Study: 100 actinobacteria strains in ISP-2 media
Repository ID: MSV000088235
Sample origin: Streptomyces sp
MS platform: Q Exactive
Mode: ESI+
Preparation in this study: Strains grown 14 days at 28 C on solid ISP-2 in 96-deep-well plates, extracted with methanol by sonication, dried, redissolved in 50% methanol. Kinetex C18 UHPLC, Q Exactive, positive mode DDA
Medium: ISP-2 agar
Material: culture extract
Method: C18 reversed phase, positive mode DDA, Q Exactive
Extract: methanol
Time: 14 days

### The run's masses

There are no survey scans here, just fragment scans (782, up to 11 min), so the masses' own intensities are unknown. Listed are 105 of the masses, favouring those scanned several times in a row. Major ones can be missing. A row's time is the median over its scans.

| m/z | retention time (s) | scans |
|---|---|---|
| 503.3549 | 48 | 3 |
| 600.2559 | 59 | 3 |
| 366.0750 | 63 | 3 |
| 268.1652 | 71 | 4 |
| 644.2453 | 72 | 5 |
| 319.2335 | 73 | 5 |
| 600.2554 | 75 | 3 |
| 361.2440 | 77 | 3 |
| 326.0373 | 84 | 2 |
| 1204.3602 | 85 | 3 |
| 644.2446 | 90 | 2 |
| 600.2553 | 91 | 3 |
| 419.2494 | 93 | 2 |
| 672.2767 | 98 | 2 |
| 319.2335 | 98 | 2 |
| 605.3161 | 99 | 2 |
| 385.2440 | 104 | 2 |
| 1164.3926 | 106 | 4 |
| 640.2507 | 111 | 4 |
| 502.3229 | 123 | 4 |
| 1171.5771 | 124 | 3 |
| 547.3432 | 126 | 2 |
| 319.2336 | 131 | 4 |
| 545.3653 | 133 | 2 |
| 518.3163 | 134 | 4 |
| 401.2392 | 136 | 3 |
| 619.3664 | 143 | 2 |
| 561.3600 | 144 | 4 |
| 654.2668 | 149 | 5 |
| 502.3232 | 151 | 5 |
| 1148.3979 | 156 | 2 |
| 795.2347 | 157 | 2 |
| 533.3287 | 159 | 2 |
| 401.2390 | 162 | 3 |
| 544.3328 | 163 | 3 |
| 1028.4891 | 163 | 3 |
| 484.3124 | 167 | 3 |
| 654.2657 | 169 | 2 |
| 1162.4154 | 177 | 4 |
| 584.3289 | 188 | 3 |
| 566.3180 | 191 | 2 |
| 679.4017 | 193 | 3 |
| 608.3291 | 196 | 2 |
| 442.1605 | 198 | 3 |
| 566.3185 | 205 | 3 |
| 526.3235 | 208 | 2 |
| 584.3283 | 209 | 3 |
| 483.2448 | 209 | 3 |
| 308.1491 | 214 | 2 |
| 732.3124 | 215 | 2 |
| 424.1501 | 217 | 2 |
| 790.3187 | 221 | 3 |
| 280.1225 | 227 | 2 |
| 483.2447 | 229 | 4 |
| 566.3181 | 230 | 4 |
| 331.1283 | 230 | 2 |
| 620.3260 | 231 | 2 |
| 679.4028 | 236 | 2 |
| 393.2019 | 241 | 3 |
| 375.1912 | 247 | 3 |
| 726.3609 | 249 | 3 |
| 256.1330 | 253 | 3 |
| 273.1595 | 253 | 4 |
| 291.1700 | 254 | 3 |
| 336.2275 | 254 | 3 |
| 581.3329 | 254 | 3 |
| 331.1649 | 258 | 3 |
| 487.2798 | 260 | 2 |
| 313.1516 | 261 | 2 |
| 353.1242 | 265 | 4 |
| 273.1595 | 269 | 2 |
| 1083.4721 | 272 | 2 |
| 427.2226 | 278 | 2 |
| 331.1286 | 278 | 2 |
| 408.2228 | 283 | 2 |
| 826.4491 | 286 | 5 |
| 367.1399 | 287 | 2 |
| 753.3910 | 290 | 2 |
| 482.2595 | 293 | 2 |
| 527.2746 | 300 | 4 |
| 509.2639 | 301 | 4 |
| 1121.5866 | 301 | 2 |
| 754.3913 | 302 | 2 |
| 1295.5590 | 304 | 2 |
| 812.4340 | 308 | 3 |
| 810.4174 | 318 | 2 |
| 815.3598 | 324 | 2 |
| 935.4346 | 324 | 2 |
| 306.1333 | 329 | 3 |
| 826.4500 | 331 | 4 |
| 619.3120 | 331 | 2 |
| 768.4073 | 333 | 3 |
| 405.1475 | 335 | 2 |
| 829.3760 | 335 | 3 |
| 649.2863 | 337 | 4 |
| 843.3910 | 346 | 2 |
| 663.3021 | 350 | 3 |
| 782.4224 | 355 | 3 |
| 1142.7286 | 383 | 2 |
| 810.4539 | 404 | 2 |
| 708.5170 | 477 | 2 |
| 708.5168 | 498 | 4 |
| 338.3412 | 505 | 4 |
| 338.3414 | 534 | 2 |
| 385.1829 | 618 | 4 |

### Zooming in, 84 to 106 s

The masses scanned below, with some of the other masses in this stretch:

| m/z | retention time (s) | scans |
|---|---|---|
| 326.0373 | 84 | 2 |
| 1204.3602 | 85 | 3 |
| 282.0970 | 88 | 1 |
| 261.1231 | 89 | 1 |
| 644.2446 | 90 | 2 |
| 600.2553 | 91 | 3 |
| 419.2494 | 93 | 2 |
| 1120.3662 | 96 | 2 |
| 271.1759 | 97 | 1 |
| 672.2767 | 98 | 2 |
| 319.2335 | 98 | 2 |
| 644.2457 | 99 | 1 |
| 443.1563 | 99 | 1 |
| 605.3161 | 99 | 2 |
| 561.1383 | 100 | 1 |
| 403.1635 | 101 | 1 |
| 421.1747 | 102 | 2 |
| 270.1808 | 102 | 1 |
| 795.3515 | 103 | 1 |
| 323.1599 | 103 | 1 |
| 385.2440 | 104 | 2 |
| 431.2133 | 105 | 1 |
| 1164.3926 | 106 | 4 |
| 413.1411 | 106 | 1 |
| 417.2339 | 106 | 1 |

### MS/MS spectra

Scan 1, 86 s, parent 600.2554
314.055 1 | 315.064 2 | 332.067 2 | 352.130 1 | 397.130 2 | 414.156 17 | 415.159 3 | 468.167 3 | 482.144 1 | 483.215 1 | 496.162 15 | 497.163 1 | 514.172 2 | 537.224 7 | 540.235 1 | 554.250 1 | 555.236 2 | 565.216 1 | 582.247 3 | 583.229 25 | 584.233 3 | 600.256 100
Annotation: Mass differences fit NH3 to 583.229. No formula scored well. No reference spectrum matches.

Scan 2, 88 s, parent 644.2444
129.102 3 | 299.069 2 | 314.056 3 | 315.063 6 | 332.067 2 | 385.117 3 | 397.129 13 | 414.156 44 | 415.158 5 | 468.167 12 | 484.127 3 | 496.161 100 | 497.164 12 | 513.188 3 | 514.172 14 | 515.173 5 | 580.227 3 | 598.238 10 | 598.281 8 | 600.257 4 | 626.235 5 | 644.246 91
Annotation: Formula C30H35F2N7O5S ([M+H]+), rings plus double bonds: 16. No structure assigned.
Peaks: 496.161 = C25H24F2N5O2S+; 626.235 = C30H34F2N7O4S+; 644.246 = precursor

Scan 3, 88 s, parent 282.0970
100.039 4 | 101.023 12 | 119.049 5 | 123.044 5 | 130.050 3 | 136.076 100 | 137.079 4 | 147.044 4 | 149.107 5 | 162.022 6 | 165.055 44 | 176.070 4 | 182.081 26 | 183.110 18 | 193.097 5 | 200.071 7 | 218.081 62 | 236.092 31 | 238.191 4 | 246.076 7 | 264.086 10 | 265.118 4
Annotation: [M+H]+ of C13H15NO6, probably O=C(O)CCC(=O)NC(Cc1ccc(O)cc1)C(=O)O. Estimated probability 0.73. Likely class: Carboxylic acids and derivatives.
Ranked candidates for C13H15NO6 [M+H]+: O=C(O)CCC(=O)NC(Cc1ccc(O)cc1)C(=O)O 73%; other 27%
Peaks: 100.039 = C4H6NO2+; 101.023 = C4H5O3+ (piece *C(=O)CCC(=O)O); 119.049 = C8H7O+; 123.044 = C7H7O2+; 136.076 = C8H10NO+ tyrosine immonium; 147.044 = C9H7O2+; 165.055 = C9H9O3+ (piece *C(Cc1ccc(O)cc1)C(=O)O); 182.081 = C9H12NO3+ (piece *NC(Cc1ccc(O)cc1)C(=O)O); 200.071 = C12H10NO2+; 218.081 = C12H12NO3+; 236.092 = C12H14NO4+; 246.076 = C13H12NO4+; 264.086 = C13H14NO5+

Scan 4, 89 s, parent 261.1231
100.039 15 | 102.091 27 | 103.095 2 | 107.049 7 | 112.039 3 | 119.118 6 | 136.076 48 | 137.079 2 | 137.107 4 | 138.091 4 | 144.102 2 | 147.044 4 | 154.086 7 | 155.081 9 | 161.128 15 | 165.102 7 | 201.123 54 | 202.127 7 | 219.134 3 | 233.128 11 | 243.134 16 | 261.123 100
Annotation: Composition C14H17N2O3+; not identified further. Estimated probability 1.00. Likely class: Carboxylic acids and derivatives.
Peaks: 100.039 = C4H6NO2+; 102.091 = C5H12NO+; 107.049 = C7H7O+; 112.039 = C5H6NO2+; 136.076 = C8H10NO+; 137.107 = C8H13N2+; 138.091 = C8H12NO+; 147.044 = C9H7O2+; 154.086 = C8H12NO2+; 155.081 = C7H11N2O2+; 165.102 = C9H13N2O+; 233.128 = C13H17N2O2+; 261.123 = precursor

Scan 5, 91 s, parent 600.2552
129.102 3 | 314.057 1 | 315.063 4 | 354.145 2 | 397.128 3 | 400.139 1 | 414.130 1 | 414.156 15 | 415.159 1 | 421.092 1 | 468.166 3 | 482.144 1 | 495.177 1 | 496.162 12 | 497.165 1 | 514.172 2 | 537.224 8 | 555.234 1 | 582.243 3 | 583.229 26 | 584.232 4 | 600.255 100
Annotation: Mass differences fit NH3 to 583.229. Fragments with one fitting formula: 129.102 C6H13N2O+. Tentative formulas, best first: C31H42N3O5S2+ 0.23; C31H34N7O6+ 0.11. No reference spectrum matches.

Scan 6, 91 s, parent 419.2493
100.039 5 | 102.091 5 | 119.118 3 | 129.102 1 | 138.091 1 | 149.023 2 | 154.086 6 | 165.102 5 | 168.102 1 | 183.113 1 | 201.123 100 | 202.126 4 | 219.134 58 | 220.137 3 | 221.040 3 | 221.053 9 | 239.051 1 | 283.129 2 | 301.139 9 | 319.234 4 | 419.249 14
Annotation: Tentatively bisucaberin B, NCCCCCN(O)C(=O)CCC(=O)NCCCCCN(O)C(=O)CCC(=O)O (C18H34N4O7, [M+H]+). Estimated probability 0.53. Likely class: Fatty Acyls.
Ranked candidates for C18H34N4O7 [M+H]+: bisucaberin B, NCCCCCN(O)C(=O)CCC(=O)NCCCCCN(O)C(=O)CCC(=O)O 53%; other 47%
Peaks: 100.039 = C4H6NO2+; 102.091 = C5H12NO+; 154.086 = C8H12NO2+; 165.102 = C9H13N2O+; 219.134 = C9H19N2O4+; 301.139 = C13H21N2O6+; 319.234 = C14H31N4O4+; 419.249 = precursor

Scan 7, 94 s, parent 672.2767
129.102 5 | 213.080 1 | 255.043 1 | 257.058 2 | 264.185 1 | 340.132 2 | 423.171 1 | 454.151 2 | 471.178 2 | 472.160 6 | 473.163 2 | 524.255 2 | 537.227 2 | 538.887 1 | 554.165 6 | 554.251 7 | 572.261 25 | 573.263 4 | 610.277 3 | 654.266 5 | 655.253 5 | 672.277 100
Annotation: Mass differences fit H2O to 654.266. Fragments with one fitting formula: 129.102 C6H13N2O+. No formula scored well. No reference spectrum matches.

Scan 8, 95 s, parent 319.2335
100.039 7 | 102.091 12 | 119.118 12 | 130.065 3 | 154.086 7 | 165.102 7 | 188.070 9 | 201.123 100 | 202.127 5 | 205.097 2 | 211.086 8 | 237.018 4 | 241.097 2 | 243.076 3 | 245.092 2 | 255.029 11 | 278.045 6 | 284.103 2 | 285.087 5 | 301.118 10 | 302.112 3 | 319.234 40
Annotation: Fragments with one fitting formula: 119.118 C5H15N2O+, 102.091 C5H12NO+, 100.039 C4H6NO2+. Tentative formulas, best first: C14H31N4O4+ 0.14. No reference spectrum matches.

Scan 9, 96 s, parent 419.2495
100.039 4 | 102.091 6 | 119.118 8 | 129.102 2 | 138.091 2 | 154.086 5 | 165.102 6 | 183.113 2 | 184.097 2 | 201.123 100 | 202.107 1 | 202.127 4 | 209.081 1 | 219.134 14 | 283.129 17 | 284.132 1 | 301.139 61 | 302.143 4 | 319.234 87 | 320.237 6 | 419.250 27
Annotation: Tentatively bisucaberin B, NCCCCCN(O)C(=O)CCC(=O)NCCCCCN(O)C(=O)CCC(=O)O (C18H34N4O7, [M+H]+). Estimated probability 0.60. Likely class: Fatty Acyls.
Ranked candidates for C18H34N4O7 [M+H]+: bisucaberin B, NCCCCCN(O)C(=O)CCC(=O)NCCCCCN(O)C(=O)CCC(=O)O 60%; other 40%
Peaks: 100.039 = C4H6NO2+; 102.091 = C5H12NO+; 119.118 = C5H15N2O+; 154.086 = C8H12NO2+; 165.102 = C9H13N2O+; 219.134 = C9H19N2O4+; 301.139 = C13H21N2O6+; 319.234 = C14H31N4O4+; 419.250 = precursor

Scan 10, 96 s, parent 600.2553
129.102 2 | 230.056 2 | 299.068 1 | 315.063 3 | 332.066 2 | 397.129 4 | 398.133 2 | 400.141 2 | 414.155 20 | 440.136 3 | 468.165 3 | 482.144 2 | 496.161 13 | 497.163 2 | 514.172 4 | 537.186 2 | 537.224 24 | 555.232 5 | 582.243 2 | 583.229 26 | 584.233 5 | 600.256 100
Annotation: Mass differences fit NH3 to 583.229. Fragments with one fitting formula: 129.102 C6H13N2O+. No formula scored well. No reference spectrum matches.

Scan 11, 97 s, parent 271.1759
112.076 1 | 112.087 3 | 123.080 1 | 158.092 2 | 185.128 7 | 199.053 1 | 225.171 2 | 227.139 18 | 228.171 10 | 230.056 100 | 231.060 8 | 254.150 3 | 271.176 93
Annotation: Composition C12H23N4O3+; not identified further. This scan alone may not settle the call.

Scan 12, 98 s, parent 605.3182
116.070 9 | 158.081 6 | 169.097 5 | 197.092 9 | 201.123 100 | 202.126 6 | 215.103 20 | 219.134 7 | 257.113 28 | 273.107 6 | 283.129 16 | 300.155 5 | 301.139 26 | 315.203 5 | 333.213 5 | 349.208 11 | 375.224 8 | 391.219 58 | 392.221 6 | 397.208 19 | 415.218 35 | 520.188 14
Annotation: Fragments with one fitting formula: 169.097 C8H13N2O2+, 158.081 C7H12NO3+, 116.070 C5H10NO2+. Tentative formulas, best first: C30H45N4O9+ 0.15. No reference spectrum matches.

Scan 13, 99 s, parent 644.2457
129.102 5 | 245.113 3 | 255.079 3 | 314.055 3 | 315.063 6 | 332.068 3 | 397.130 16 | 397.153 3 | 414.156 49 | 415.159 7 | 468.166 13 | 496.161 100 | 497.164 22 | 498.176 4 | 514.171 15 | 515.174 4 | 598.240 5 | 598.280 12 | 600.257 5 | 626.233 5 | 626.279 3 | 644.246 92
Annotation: Fragments with one fitting formula: 129.102 C6H13N2O+. Tentative formulas, best first: C32H34N7O8+ 0.25. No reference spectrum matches.

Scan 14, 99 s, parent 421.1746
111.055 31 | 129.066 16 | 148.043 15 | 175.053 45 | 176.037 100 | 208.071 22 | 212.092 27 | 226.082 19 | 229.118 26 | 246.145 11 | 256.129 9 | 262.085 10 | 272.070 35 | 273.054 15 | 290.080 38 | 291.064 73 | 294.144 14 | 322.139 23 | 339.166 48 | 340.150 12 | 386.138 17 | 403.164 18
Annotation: Likely formula C16H28N4O7S ([M+H]+, ion C16H29N4O7S+). Estimated probability 1.00. Likely class: Polypeptides.
Peaks: 111.055 = C5H7N2O+; 129.066 = C5H9N2O2+; 148.043 = C5H10NO2S+; 176.037 = C6H10NO3S+; 208.071 = C9H10N3O3+; 212.092 = C10H14NO4+; 226.082 = C9H12N3O4+; 229.118 = C10H17N2O4+; 246.145 = C10H20N3O4+; 256.129 = C11H18N3O4+; 262.085 = C9H16N3O4S+; 272.070 = C10H14N3O4S+; 273.054 = C10H13N2O5S+; 290.080 = C10H16N3O5S+; 291.064 = C10H15N2O6S+; 294.144 = C14H20N3O4+; 322.139 = C15H20N3O5+; 339.166 = C15H23N4O5+; 340.150 = C15H22N3O6+; 386.138 = C16H24N3O6S+; 403.164 = C16H27N4O6S+

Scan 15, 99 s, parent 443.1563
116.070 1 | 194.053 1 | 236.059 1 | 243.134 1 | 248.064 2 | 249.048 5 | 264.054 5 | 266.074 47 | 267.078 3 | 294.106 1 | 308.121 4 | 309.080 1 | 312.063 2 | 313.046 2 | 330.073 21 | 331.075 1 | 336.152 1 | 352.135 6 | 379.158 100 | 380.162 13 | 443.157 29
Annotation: Elutes with scan 14, and the two masses fit one molecule, C16H28N4O7S, as [M+H]+ there and [M+Na]+ here. The ion is then C16H28N4NaO7S+.
Peaks: 249.048 = C9H10N2NaO5+; 264.054 = C9H14NO6S+; 266.074 = C9H13N3NaO5+; 330.073 = C10H17N3NaO6S+; 379.158 = C15H24N4NaO6+; 443.157 = precursor

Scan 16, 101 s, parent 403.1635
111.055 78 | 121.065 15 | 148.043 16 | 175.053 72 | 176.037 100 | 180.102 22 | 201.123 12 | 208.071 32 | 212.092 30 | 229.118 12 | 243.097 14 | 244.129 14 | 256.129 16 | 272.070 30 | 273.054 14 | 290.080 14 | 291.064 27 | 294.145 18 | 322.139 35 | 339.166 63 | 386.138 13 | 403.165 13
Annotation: Appears at about the same time as scan 14, and together they fit one molecule, C16H28N4O7S, as [M+H]+ there and [M+H-H2O]+ here. The ion is then C16H27N4O6S+.
Peaks: 111.055 = C5H7N2O+; 121.065 = C8H9O+; 148.043 = C5H10NO2S+; 176.037 = C6H10NO3S+; 180.102 = C10H14NO2+; 208.071 = C9H10N3O3+; 212.092 = C10H14NO4+; 229.118 = C10H17N2O4+; 243.097 = C10H15N2O5+; 244.129 = C10H18N3O4+; 256.129 = C11H18N3O4+; 272.070 = C10H14N3O4S+; 273.054 = C10H13N2O5S+; 290.080 = C10H16N3O5S+; 291.064 = C10H15N2O6S+; 294.145 = C14H20N3O4+; 322.139 = C15H20N3O5+; 339.166 = C15H23N4O5+; 386.138 = C16H24N3O6S+; 403.165 = precursor

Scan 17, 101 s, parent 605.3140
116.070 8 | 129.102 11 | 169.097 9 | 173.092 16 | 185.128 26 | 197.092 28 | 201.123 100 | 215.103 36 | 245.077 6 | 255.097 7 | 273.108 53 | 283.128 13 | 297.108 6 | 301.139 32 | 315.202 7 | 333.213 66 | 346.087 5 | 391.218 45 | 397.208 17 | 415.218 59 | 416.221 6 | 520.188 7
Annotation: Likely formula C25H44N6O11 ([M+H]+, ion C25H45N6O11+). This scan alone may not settle the call. Estimated probability 0.87.
Peaks: 116.070 = C5H10NO2+; 129.102 = C6H13N2O+; 169.097 = C8H13N2O2+; 173.092 = C7H13N2O3+; 185.128 = C9H17N2O2+; 197.092 = C9H13N2O3+; 215.103 = C9H15N2O4+; 245.077 = C9H13N2O6+; 255.097 = C11H15N2O5+; 273.108 = C11H17N2O6+; 283.128 = C13H19N2O5+; 301.139 = C13H21N2O6+; 315.202 = C14H27N4O4+; 333.213 = C14H29N4O5+; 391.218 = C16H31N4O7+; 397.208 = C18H29N4O6+; 415.218 = C18H31N4O7+

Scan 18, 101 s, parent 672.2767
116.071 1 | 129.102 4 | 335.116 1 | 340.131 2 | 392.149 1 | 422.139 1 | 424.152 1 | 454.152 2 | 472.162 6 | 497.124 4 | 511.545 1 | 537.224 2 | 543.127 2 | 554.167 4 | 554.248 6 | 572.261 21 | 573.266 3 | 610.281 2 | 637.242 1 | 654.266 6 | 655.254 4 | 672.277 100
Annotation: Formula only (level 4): C31H38FN7O9, [M+H]+.
Peaks: 116.071 = C5H10NO2+; 129.102 = C6H13N2O+; 422.139 = C24H21FNO5+; 454.152 = C22H21FN5O5+; 472.162 = C22H23FN5O6+; 497.124 = C26H22FO9+; 543.127 = C23H20FN6O9+; 554.167 = C26H25FN5O8+; 637.242 = C31H34FN6O8+; 654.266 = C31H37FN7O8+; 672.277 = precursor

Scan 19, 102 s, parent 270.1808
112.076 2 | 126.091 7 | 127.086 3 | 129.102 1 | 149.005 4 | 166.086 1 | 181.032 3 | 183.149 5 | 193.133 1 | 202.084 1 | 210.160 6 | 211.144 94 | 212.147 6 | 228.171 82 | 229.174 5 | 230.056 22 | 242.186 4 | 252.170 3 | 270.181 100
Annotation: Likely formula C13H23N3O3 ([M+H]+, ion C13H24N3O3+). Estimated probability 0.86. Likely class: Carboxylic acids and derivatives.
Ranked candidates for C13H23N3O3 [M+H]+: CC(=O)NCCCCC1NC(=O)C(C(C)C)NC1=O (in silico) 16%; other 84%
Peaks: 126.091 = C7H12NO+; 183.149 = C10H19N2O+; 210.160 = C11H20N3O+; 211.144 = C11H19N2O2+; 228.171 = C11H22N3O2+; 242.186 = C12H24N3O2+; 270.181 = precursor

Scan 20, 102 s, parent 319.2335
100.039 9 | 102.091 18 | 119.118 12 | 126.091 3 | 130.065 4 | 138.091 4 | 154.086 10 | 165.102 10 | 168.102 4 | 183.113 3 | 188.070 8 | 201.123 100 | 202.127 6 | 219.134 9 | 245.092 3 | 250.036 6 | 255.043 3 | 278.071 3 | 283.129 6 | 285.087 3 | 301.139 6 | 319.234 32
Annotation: Likely formula C14H30N4O4 ([M+H]+, ion C14H31N4O4+). Estimated probability 0.88.
Ranked candidates for C14H30N4O4 [M+H]+: NCCCCCN(O)C(=O)CCC(=O)NCCCCCNO (in silico) 15%; NCCCCCN(O)C(=O)CCC(=O)N(O)CCCCCN (in silico) 6%; other 79%
Peaks: 100.039 = C4H6NO2+; 102.091 = C5H12NO+; 119.118 = C5H15N2O+; 154.086 = C8H12NO2+; 165.102 = C9H13N2O+; 219.134 = C9H19N2O4+; 319.234 = precursor

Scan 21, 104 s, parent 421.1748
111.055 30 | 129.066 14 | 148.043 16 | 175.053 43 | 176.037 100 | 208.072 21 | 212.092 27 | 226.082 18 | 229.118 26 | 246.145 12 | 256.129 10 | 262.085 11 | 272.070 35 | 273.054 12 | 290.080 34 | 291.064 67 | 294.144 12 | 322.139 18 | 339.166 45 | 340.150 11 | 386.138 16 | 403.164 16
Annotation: Likely formula C16H28N4O7S ([M+H]+, ion C16H29N4O7S+). Estimated probability 1.00. Likely class: Polypeptides.
Peaks: 111.055 = C5H7N2O+; 129.066 = C5H9N2O2+; 148.043 = C5H10NO2S+; 176.037 = C6H10NO3S+; 208.072 = C9H10N3O3+; 212.092 = C10H14NO4+; 226.082 = C9H12N3O4+; 229.118 = C10H17N2O4+; 246.145 = C10H20N3O4+; 256.129 = C11H18N3O4+; 262.085 = C9H16N3O4S+; 272.070 = C10H14N3O4S+; 273.054 = C10H13N2O5S+; 290.080 = C10H16N3O5S+; 291.064 = C10H15N2O6S+; 294.144 = C14H20N3O4+; 322.139 = C15H20N3O5+; 339.166 = C15H23N4O5+; 340.150 = C15H22N3O6+; 386.138 = C16H24N3O6S+; 403.164 = C16H27N4O6S+

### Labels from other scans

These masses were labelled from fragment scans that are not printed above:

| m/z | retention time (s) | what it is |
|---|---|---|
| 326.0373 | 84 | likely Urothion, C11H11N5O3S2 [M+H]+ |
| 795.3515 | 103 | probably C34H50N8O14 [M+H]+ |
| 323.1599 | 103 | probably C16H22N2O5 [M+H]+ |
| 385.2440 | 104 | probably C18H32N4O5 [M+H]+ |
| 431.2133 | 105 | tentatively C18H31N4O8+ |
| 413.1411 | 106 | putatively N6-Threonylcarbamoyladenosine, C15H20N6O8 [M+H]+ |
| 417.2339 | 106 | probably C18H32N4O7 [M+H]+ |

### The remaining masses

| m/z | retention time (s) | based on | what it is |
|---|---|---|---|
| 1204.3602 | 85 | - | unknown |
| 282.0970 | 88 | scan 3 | likely O=C(O)CCC(=O)NC(Cc1ccc(O)cc1)C(=O)O, C13H15NO6 [M+H]+ |
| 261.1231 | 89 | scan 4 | C14H17N2O3+ |
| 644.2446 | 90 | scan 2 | probably C30H35F2N7O5S [M+H]+ |
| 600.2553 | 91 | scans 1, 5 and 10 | unknown |
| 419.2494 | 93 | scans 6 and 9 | tentatively bisucaberin B, C18H34N4O7 [M+H]+ |
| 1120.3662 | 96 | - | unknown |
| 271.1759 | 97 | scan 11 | probably C12H23N4O3+ |
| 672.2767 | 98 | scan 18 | probably C31H38FN7O9 [M+H]+ |
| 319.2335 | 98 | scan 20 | probably C14H30N4O4 [M+H]+ |
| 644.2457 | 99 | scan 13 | unknown |
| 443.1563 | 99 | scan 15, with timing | probably [M+Na]+ of the molecule that gives 421.1747 (C16H28N4O7S) |
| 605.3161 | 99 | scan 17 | probably C25H44N6O11 [M+H]+ |
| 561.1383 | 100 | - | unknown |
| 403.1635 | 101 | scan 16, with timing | probably [M+H-H2O]+ of the molecule that gives 421.1747 (C16H28N4O7S) |
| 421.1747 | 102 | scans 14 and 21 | probably C16H28N4O7S [M+H]+ |
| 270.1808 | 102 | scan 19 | probably C13H23N3O3 [M+H]+ |
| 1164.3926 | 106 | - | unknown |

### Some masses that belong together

- At 102 s, 3 masses probably come from one molecule, C16H28N4O7S: 421.1747 [M+H]+, 443.1563 [M+Na]+ and 403.1635 [M+H-H2O]+.